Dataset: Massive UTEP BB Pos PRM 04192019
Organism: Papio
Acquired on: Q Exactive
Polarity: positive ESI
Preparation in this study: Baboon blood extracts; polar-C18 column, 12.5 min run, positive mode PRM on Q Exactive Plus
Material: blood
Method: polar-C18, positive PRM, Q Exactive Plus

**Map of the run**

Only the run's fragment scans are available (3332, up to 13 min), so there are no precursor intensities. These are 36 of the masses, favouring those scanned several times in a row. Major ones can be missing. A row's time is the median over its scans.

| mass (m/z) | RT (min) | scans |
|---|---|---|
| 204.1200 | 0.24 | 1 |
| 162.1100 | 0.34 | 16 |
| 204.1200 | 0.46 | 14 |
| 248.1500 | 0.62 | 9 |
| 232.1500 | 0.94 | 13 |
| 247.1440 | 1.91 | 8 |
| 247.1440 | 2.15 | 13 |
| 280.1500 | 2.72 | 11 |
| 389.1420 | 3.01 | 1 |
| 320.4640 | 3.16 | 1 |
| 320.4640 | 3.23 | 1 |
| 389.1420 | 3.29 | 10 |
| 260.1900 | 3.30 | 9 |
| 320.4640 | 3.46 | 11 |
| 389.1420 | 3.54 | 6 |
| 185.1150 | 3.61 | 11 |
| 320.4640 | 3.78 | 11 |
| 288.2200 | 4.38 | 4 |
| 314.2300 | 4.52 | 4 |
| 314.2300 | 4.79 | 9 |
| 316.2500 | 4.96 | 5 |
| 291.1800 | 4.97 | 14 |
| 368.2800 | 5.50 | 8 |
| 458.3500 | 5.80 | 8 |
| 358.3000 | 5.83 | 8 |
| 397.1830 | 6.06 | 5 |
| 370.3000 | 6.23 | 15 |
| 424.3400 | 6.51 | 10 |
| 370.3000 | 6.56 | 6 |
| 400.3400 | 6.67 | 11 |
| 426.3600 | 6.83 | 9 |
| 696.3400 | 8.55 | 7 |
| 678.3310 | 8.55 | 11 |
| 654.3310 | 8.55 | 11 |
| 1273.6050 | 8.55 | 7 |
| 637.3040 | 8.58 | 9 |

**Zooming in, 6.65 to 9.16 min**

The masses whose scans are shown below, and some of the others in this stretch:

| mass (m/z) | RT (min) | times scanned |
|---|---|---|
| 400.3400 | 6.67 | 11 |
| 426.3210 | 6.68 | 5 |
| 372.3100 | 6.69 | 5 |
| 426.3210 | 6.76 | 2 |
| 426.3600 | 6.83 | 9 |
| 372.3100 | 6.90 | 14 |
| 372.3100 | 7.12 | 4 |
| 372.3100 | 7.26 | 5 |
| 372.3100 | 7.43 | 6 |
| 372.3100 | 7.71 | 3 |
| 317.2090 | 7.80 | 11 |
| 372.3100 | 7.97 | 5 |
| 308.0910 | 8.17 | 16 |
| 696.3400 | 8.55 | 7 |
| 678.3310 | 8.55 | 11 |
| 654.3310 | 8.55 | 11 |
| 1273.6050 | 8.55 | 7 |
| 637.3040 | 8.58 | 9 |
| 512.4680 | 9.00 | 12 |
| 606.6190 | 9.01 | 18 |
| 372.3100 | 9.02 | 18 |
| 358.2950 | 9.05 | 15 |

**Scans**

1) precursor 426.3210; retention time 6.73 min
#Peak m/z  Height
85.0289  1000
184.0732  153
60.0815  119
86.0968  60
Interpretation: Level 3: CAR 17:2;O | C24H43NO5 | [M+H]+.
Peaks:
  60.0815: C3H10N+
  85.0289: C4H5O2+
  86.0968: C5H12N+

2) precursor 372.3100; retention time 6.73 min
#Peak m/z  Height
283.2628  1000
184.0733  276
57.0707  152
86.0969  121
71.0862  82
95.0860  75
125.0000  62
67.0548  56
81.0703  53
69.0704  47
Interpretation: The ion is C21H42NO4+.
Peaks:
  57.0707: C4H9+
  67.0548: C5H7+
  69.0704: C5H9+
  71.0862: C5H11+
  81.0703: C6H9+
  86.0969: C5H12N+
  95.0860: C7H11+
  283.2628: C18H35O2+ (C3H7NO2 lost)

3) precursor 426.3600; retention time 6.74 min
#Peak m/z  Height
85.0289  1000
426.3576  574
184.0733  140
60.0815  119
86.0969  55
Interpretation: The ion is C25H48NO4+.
Peaks:
  60.0815: C3H10N+
  85.0289: C4H5O2+
  86.0969: C5H12N+
  426.3576: C25H48NO4+ (precursor)

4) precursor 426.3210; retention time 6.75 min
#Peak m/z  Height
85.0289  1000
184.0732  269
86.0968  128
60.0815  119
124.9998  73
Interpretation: Fragments are those of a acylcarnitine. Mass fits CAR 17:2;O, C24H43NO5, as [M+H]+.
Peaks:
  60.0815: C3H10N+
  85.0289: C4H5O2+
  86.0968: C5H12N+

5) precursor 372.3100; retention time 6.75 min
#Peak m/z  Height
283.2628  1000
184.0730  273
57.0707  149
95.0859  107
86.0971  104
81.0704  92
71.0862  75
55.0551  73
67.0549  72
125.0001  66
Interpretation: The ion is C21H42NO4+.
Peaks:
  55.0551: C4H7+
  57.0707: C4H9+
  67.0549: C5H7+
  71.0862: C5H11+
  81.0704: C6H9+
  86.0971: C5H12N+
  95.0859: C7H11+
  283.2628: C18H35O2+ (C3H7NO2 lost)

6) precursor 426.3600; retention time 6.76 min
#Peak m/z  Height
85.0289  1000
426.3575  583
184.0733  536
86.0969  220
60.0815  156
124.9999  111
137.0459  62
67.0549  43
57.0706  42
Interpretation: acylcarnitine; CAR 18:1; C25H47NO4; [M+H]+.
Peaks:
  57.0706: C4H9+
  60.0815: C3H10N+
  67.0549: C5H7+
  85.0289: C4H5O2+
  86.0969: C5H12N+
  426.3575: C25H48NO4+ (precursor)

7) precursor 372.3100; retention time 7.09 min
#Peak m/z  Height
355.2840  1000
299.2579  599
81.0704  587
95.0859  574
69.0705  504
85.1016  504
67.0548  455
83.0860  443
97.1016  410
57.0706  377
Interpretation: The ion is C21H42NO4+.
Peaks:
  57.0706: C4H9+
  67.0548: C5H7+
  69.0705: C5H9+
  81.0704: C6H9+
  83.0860: C6H11+
  85.1016: C6H13+
  95.0859: C7H11+
  97.1016: C7H13+
  299.2579: C18H35O3+ (C3H7NO lost)
  355.2840: C21H39O4+ (NH3 lost)

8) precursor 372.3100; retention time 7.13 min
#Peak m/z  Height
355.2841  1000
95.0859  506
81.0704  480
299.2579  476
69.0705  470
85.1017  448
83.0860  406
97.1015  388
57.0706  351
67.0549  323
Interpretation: The ion is C21H42NO4+.
Peaks:
  57.0706: C4H9+
  67.0549: C5H7+
  69.0705: C5H9+
  81.0704: C6H9+
  83.0860: C6H11+
  85.1017: C6H13+
  95.0859: C7H11+
  97.1015: C7H13+
  299.2579: C18H35O3+ (C3H7NO lost)
  355.2841: C21H39O4+ (NH3 lost)

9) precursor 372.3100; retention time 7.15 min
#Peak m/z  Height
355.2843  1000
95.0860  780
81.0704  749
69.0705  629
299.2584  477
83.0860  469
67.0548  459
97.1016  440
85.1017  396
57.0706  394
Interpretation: The ion is C21H42NO4+.
Peaks:
  57.0706: C4H9+
  67.0548: C5H7+
  69.0705: C5H9+
  81.0704: C6H9+
  83.0860: C6H11+
  85.1017: C6H13+
  95.0860: C7H11+
  97.1016: C7H13+
  299.2584: C18H35O3+ (C3H7NO lost)
  355.2843: C21H39O4+ (NH3 lost)

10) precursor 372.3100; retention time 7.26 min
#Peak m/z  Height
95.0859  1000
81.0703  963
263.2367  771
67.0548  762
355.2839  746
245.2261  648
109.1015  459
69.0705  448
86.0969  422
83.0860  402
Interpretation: The ion is best explained as C21H42NO4+.
Peaks:
  67.0548: C5H7+
  69.0705: C5H9+
  81.0703: C6H9+
  83.0860: C6H11+
  95.0859: C7H11+
  109.1015: C8H13+
  245.2261: C18H29+
  263.2367: C18H31O+
  355.2839: C21H39O4+ (NH3 lost)

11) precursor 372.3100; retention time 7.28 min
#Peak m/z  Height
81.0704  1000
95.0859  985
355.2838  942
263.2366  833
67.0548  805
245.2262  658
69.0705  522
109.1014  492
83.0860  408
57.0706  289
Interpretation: The ion is C21H42NO4+.
Peaks:
  57.0706: C4H9+
  67.0548: C5H7+
  69.0705: C5H9+
  81.0704: C6H9+
  83.0860: C6H11+
  95.0859: C7H11+
  109.1014: C8H13+
  245.2262: C18H29+
  263.2366: C18H31O+
  355.2838: C21H39O4+ (NH3 lost)

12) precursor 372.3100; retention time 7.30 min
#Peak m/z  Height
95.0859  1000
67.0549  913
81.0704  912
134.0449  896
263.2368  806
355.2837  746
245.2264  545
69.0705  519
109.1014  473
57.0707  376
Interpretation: Level 4: C21H42NO4+.
Peaks:
  57.0707: C4H9+
  67.0549: C5H7+
  69.0705: C5H9+
  81.0704: C6H9+
  95.0859: C7H11+
  109.1014: C8H13+
  245.2264: C18H29+
  263.2368: C18H31O+
  355.2837: C21H39O4+ (NH3 lost)

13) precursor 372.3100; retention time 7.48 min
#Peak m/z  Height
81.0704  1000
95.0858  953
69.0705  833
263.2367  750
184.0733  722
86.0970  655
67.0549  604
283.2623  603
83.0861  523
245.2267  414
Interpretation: Level 4: C19H38O4 | [M+CH3CN+H]+.
Peaks:
  67.0549: C5H7+
  69.0705: C5H9+
  81.0704: C6H9+
  83.0861: C6H11+
  86.0970: C5H12N+
  95.0858: C7H11+
  245.2267: C18H29+
  263.2367: C18H31O+
  283.2623: C18H35O2+ (C3H7NO2 lost)

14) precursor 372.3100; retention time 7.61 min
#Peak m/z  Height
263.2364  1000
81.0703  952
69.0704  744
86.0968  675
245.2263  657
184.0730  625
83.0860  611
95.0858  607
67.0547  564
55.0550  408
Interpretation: Best formula C19H38O4 as [M+CH3CN+H]+; not identified further.
Peaks:
  55.0550: C4H7+
  67.0547: C5H7+
  69.0704: C5H9+
  81.0703: C6H9+
  83.0860: C6H11+
  86.0968: C5H12N+
  95.0858: C7H11+
  245.2263: C18H29+
  263.2364: C18H31O+

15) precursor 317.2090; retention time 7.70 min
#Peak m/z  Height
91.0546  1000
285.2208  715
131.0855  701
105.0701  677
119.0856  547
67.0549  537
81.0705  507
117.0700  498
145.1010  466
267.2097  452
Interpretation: Best ion formula, uncertain: C20H29O3+.
Peaks:
  67.0549: C5H7+
  81.0705: C6H9+
  91.0546: C7H7+
  105.0701: C8H9+
  117.0700: C9H9+
  119.0856: C9H11+ (C11H18O3 lost)
  131.0855: C10H11+ (C10H18O3 lost)
  145.1010: C11H13+ (C9H16O3 lost)

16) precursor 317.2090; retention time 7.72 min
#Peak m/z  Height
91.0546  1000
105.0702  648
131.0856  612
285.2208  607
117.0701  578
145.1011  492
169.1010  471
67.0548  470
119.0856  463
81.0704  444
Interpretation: Best ion formula, uncertain: C20H29O3+.
Peaks:
  67.0548: C5H7+
  81.0704: C6H9+
  91.0546: C7H7+
  105.0702: C8H9+
  117.0701: C9H9+
  119.0856: C9H11+ (C11H18O3 lost)
  131.0856: C10H11+ (C10H18O3 lost)
  145.1011: C11H13+ (C9H16O3 lost)
  169.1010: C13H13+ (C7H16O3 lost)

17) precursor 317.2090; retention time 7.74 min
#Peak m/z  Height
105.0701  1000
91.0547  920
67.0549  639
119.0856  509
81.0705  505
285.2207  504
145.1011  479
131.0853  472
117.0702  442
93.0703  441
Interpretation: Best ion formula, uncertain: C20H29O3+.
Peaks:
  67.0549: C5H7+
  81.0705: C6H9+
  91.0547: C7H7+
  93.0703: C7H9+
  105.0701: C8H9+
  117.0702: C9H9+
  119.0856: C9H11+ (C11H18O3 lost)
  131.0853: C10H11+ (C10H18O3 lost)
  145.1011: C11H13+ (C9H16O3 lost)

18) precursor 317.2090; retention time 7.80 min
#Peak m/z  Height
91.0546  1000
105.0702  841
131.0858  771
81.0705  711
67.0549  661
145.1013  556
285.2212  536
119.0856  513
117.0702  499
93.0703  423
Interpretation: Best ion formula, uncertain: C20H29O3+.
Peaks:
  67.0549: C5H7+
  81.0705: C6H9+
  91.0546: C7H7+
  93.0703: C7H9+
  105.0702: C8H9+
  117.0702: C9H9+
  119.0856: C9H11+ (C11H18O3 lost)
  131.0858: C10H11+ (C10H18O3 lost)
  145.1013: C11H13+ (C9H16O3 lost)

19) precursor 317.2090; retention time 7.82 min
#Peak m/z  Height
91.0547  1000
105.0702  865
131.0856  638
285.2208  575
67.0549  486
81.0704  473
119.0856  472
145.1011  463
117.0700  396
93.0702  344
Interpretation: Best ion formula, uncertain: C20H29O3+.
Peaks:
  67.0549: C5H7+
  81.0704: C6H9+
  91.0547: C7H7+
  93.0702: C7H9+
  105.0702: C8H9+
  117.0700: C9H9+
  119.0856: C9H11+ (C11H18O3 lost)
  131.0856: C10H11+ (C10H18O3 lost)
  145.1011: C11H13+ (C9H16O3 lost)

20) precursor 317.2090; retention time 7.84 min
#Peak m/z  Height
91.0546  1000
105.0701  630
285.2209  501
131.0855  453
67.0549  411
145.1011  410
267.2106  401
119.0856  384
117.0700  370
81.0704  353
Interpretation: Best ion formula, uncertain: C20H29O3+.
Peaks:
  67.0549: C5H7+
  81.0704: C6H9+
  91.0546: C7H7+
  105.0701: C8H9+
  117.0700: C9H9+
  119.0856: C9H11+ (C11H18O3 lost)
  131.0855: C10H11+ (C10H18O3 lost)
  145.1011: C11H13+ (C9H16O3 lost)

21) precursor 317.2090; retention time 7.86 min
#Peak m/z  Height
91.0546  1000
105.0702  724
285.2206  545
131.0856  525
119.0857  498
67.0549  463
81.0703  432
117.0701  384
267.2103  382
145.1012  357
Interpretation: Best ion formula, uncertain: C20H29O3+.
Peaks:
  67.0549: C5H7+
  81.0703: C6H9+
  91.0546: C7H7+
  105.0702: C8H9+
  117.0701: C9H9+
  119.0857: C9H11+ (C11H18O3 lost)
  131.0856: C10H11+ (C10H18O3 lost)
  145.1012: C11H13+ (C9H16O3 lost)

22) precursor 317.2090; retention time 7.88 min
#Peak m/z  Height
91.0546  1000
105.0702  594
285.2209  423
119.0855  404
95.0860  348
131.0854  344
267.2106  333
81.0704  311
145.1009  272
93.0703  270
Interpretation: Best ion formula, uncertain: C20H29O3+.
Peaks:
  81.0704: C6H9+
  91.0546: C7H7+
  93.0703: C7H9+
  95.0860: C7H11+
  105.0702: C8H9+
  119.0855: C9H11+ (C11H18O3 lost)
  131.0854: C10H11+ (C10H18O3 lost)
  145.1009: C11H13+ (C9H16O3 lost)

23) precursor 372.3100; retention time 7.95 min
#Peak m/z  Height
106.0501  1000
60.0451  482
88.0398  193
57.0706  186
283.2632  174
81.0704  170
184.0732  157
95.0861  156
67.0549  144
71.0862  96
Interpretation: C21H41NO4, [M+H]+: Ser-C18:0 or an isomer (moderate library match). CCCCCCCCCCCCCCCCCC(=O)NC(CO)C(=O)O Chain, branch and double-bond positions are not determined.
Peaks:
  57.0706: C4H9+
  60.0451: C2H6NO+
  67.0549: C5H7+
  71.0862: C5H11+
  81.0704: C6H9+
  88.0398: C3H6NO2+
  95.0861: C7H11+
  106.0501: C3H8NO3+

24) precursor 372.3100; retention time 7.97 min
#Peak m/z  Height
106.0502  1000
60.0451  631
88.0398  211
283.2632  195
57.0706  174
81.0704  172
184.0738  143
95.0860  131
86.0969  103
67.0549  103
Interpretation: C21H41NO4, [M+H]+: Ser-C18:0 or an isomer (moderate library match). C(CCCCCCCCCCCCCCC)CC(=O)NC(CO)C(=O)O Chain, branch and double-bond positions are not determined.
Peaks:
  57.0706: C4H9+
  60.0451: C2H6NO+
  67.0549: C5H7+
  81.0704: C6H9+
  88.0398: C3H6NO2+
  95.0860: C7H11+
  106.0502: C3H8NO3+

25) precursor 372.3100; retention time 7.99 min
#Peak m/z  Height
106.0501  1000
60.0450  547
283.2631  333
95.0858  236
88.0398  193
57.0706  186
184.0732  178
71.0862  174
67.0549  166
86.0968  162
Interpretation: [M+H]+ of C21H41NO4. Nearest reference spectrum Ser-C18:0, CCCCCCCCCCCCCCCCCC(=O)NC(CO)C(=O)O; the fit is partial, so an isomer is as likely. Chain, branch and double-bond positions are not determined.
Peaks:
  57.0706: C4H9+
  60.0450: C2H6NO+
  67.0549: C5H7+
  71.0862: C5H11+
  88.0398: C3H6NO2+
  95.0858: C7H11+
  106.0501: C3H8NO3+

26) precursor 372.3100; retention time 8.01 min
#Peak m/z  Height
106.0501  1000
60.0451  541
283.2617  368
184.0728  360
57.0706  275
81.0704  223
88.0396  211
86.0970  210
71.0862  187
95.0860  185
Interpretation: C21H41NO4, [M+H]+: Ser-C18:0 or an isomer (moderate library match). C(CCCCCCCCCCC)CCCCCC(=O)NC(CO)C(=O)O The spectrum does not place double bonds or branches.
Peaks:
  57.0706: C4H9+
  60.0451: C2H6NO+
  71.0862: C5H11+
  81.0704: C6H9+
  88.0396: C3H6NO2+
  95.0860: C7H11+
  106.0501: C3H8NO3+

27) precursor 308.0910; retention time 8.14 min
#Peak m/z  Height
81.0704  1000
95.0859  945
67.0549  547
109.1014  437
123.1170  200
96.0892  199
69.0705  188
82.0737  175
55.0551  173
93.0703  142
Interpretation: The ion is best explained as C18H14NO4+.
Peaks:
  55.0551: C4H7+
  67.0549: C5H7+

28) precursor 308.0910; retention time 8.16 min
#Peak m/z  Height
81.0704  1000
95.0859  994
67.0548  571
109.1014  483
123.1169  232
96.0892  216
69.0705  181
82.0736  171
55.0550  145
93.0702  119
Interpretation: The ion is best explained as C18H14NO4+.
Peaks:
  55.0550: C4H7+
  67.0548: C5H7+

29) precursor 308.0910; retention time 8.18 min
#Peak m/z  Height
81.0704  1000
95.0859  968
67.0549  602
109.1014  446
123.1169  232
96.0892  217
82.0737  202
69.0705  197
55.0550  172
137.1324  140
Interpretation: Level 4: C18H14NO4+.
Peaks:
  55.0550: C4H7+
  67.0549: C5H7+

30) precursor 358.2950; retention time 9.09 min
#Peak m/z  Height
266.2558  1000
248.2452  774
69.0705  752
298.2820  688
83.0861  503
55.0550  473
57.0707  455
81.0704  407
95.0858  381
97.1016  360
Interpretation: The ion is C20H40NO4+. This scan alone may not settle the call.
Peaks:
  55.0550: C4H7+
  57.0707: C4H9+
  69.0705: C5H9+
  81.0704: C6H9+
  83.0861: C6H11+
  95.0858: C7H11+
  97.1016: C7H13+

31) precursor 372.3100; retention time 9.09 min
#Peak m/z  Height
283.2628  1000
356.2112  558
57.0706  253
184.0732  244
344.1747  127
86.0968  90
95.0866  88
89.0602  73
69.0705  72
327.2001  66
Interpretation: Best ion formula, uncertain: C21H42NO4+.
Peaks:
  57.0706: C4H9+
  69.0705: C5H9+
  86.0968: C5H12N+
  95.0866: C7H11+
  283.2628: C18H35O2+ (C3H7NO2 lost)

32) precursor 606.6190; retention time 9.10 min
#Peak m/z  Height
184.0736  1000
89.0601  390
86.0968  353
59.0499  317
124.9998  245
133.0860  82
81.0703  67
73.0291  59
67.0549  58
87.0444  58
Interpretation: Fragments with one fitting formula: 89.0601 C4H9O2+, 87.0444 C4H7O2+, 86.0968 C5H12N+, 81.0703 C6H9+, 73.0291 C3H5O2+, 67.0549 C5H7+, 59.0499 C3H7O+. Formula: undetermined. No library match.

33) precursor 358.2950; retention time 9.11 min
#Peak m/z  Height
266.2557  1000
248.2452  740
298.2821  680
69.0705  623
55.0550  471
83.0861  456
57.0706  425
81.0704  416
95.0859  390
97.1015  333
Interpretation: The ion is C20H40NO4+. This scan alone may not settle the call.
Peaks:
  55.0550: C4H7+
  57.0706: C4H9+
  69.0705: C5H9+
  81.0704: C6H9+
  83.0861: C6H11+
  95.0859: C7H11+
  97.1015: C7H13+

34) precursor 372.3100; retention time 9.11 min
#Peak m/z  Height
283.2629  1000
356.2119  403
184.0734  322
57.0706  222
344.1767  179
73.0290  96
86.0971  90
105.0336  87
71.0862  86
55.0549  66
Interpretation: Fragments with one fitting formula: 86.0971 C5H12N+, 73.0290 C3H5O2+, 71.0862 C5H11+, 57.0706 C4H9+, 55.0549 C4H7+. Formula: undetermined. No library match.

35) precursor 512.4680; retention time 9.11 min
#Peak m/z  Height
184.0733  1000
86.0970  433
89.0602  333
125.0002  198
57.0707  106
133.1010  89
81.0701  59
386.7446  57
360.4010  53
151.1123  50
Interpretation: Fragments with one fitting formula: 89.0602 C4H9O2+, 86.0970 C5H12N+, 81.0701 C6H9+, 57.0707 C4H9+. Formula: undetermined. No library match.

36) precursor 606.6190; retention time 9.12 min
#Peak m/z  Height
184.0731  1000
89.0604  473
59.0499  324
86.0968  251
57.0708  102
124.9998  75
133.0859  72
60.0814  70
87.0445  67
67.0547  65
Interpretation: Fragments with one fitting formula: 89.0604 C4H9O2+, 87.0445 C4H7O2+, 86.0968 C5H12N+, 67.0547 C5H7+, 60.0814 C3H10N+, 59.0499 C3H7O+, 57.0708 C4H9+. Formula: undetermined. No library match.

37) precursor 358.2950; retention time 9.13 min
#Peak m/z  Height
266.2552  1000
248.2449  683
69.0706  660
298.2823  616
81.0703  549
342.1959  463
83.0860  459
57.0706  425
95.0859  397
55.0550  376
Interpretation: The ion is C20H40NO4+. This scan alone may not settle the call.
Peaks:
  55.0550: C4H7+
  57.0706: C4H9+
  69.0706: C5H9+
  81.0703: C6H9+
  83.0860: C6H11+
  95.0859: C7H11+

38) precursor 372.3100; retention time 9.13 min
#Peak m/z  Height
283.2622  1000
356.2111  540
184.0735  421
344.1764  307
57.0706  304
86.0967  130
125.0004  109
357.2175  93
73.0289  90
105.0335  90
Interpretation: Fragments with one fitting formula: 86.0967 C5H12N+, 73.0289 C3H5O2+, 57.0706 C4H9+. Formula: undetermined. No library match.

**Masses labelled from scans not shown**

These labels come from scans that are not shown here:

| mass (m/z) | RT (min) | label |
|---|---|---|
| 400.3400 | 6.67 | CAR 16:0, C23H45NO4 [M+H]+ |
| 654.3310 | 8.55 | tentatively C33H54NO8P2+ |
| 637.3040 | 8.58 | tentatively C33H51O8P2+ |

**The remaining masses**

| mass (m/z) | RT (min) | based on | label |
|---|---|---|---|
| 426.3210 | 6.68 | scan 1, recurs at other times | CAR 17:2;O, C24H43NO5 [M+H]+ (perhaps background, or a peak's tail) |
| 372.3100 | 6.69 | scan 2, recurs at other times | C21H42NO4+ (perhaps background, or a peak's tail) |
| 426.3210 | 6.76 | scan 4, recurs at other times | CAR 17:2;O, C24H43NO5 [M+H]+ (perhaps background, or a peak's tail) |
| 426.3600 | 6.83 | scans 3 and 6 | CAR 18:1, C25H47NO4 [M+H]+ |
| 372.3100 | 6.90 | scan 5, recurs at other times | C21H42NO4+ (perhaps background, or a peak's tail) |
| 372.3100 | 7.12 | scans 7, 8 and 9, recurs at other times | C21H42NO4+ (perhaps background, or a peak's tail) |
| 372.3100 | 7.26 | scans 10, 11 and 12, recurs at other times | C21H42NO4+ (perhaps background, or a peak's tail) |
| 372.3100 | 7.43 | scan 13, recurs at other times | probably C19H38O4 [M+CH3CN+H]+ (perhaps background, or a peak's tail) |
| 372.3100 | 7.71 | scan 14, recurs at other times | probably C19H38O4 [M+CH3CN+H]+ (perhaps background, or a peak's tail) |
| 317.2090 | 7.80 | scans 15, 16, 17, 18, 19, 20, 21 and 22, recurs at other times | tentatively C20H29O3+ (perhaps background, or a peak's tail) |
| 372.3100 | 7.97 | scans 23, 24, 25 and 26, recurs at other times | tentatively Ser-C18:0 or an isomer, C21H41NO4 [M+H]+ (perhaps background, or a peak's tail) |
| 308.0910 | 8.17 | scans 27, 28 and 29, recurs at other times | C18H14NO4+ (perhaps background, or a peak's tail) |
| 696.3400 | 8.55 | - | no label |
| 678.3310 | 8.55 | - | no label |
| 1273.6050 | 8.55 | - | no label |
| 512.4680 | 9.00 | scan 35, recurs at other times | no label (perhaps background, or a peak's tail) |
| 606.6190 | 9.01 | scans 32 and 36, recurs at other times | no label (perhaps background, or a peak's tail) |
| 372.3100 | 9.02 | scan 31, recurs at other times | tentatively C21H42NO4+ (perhaps background, or a peak's tail) |
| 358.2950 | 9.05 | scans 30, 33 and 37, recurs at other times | probably C20H40NO4+ (perhaps background, or a peak's tail) |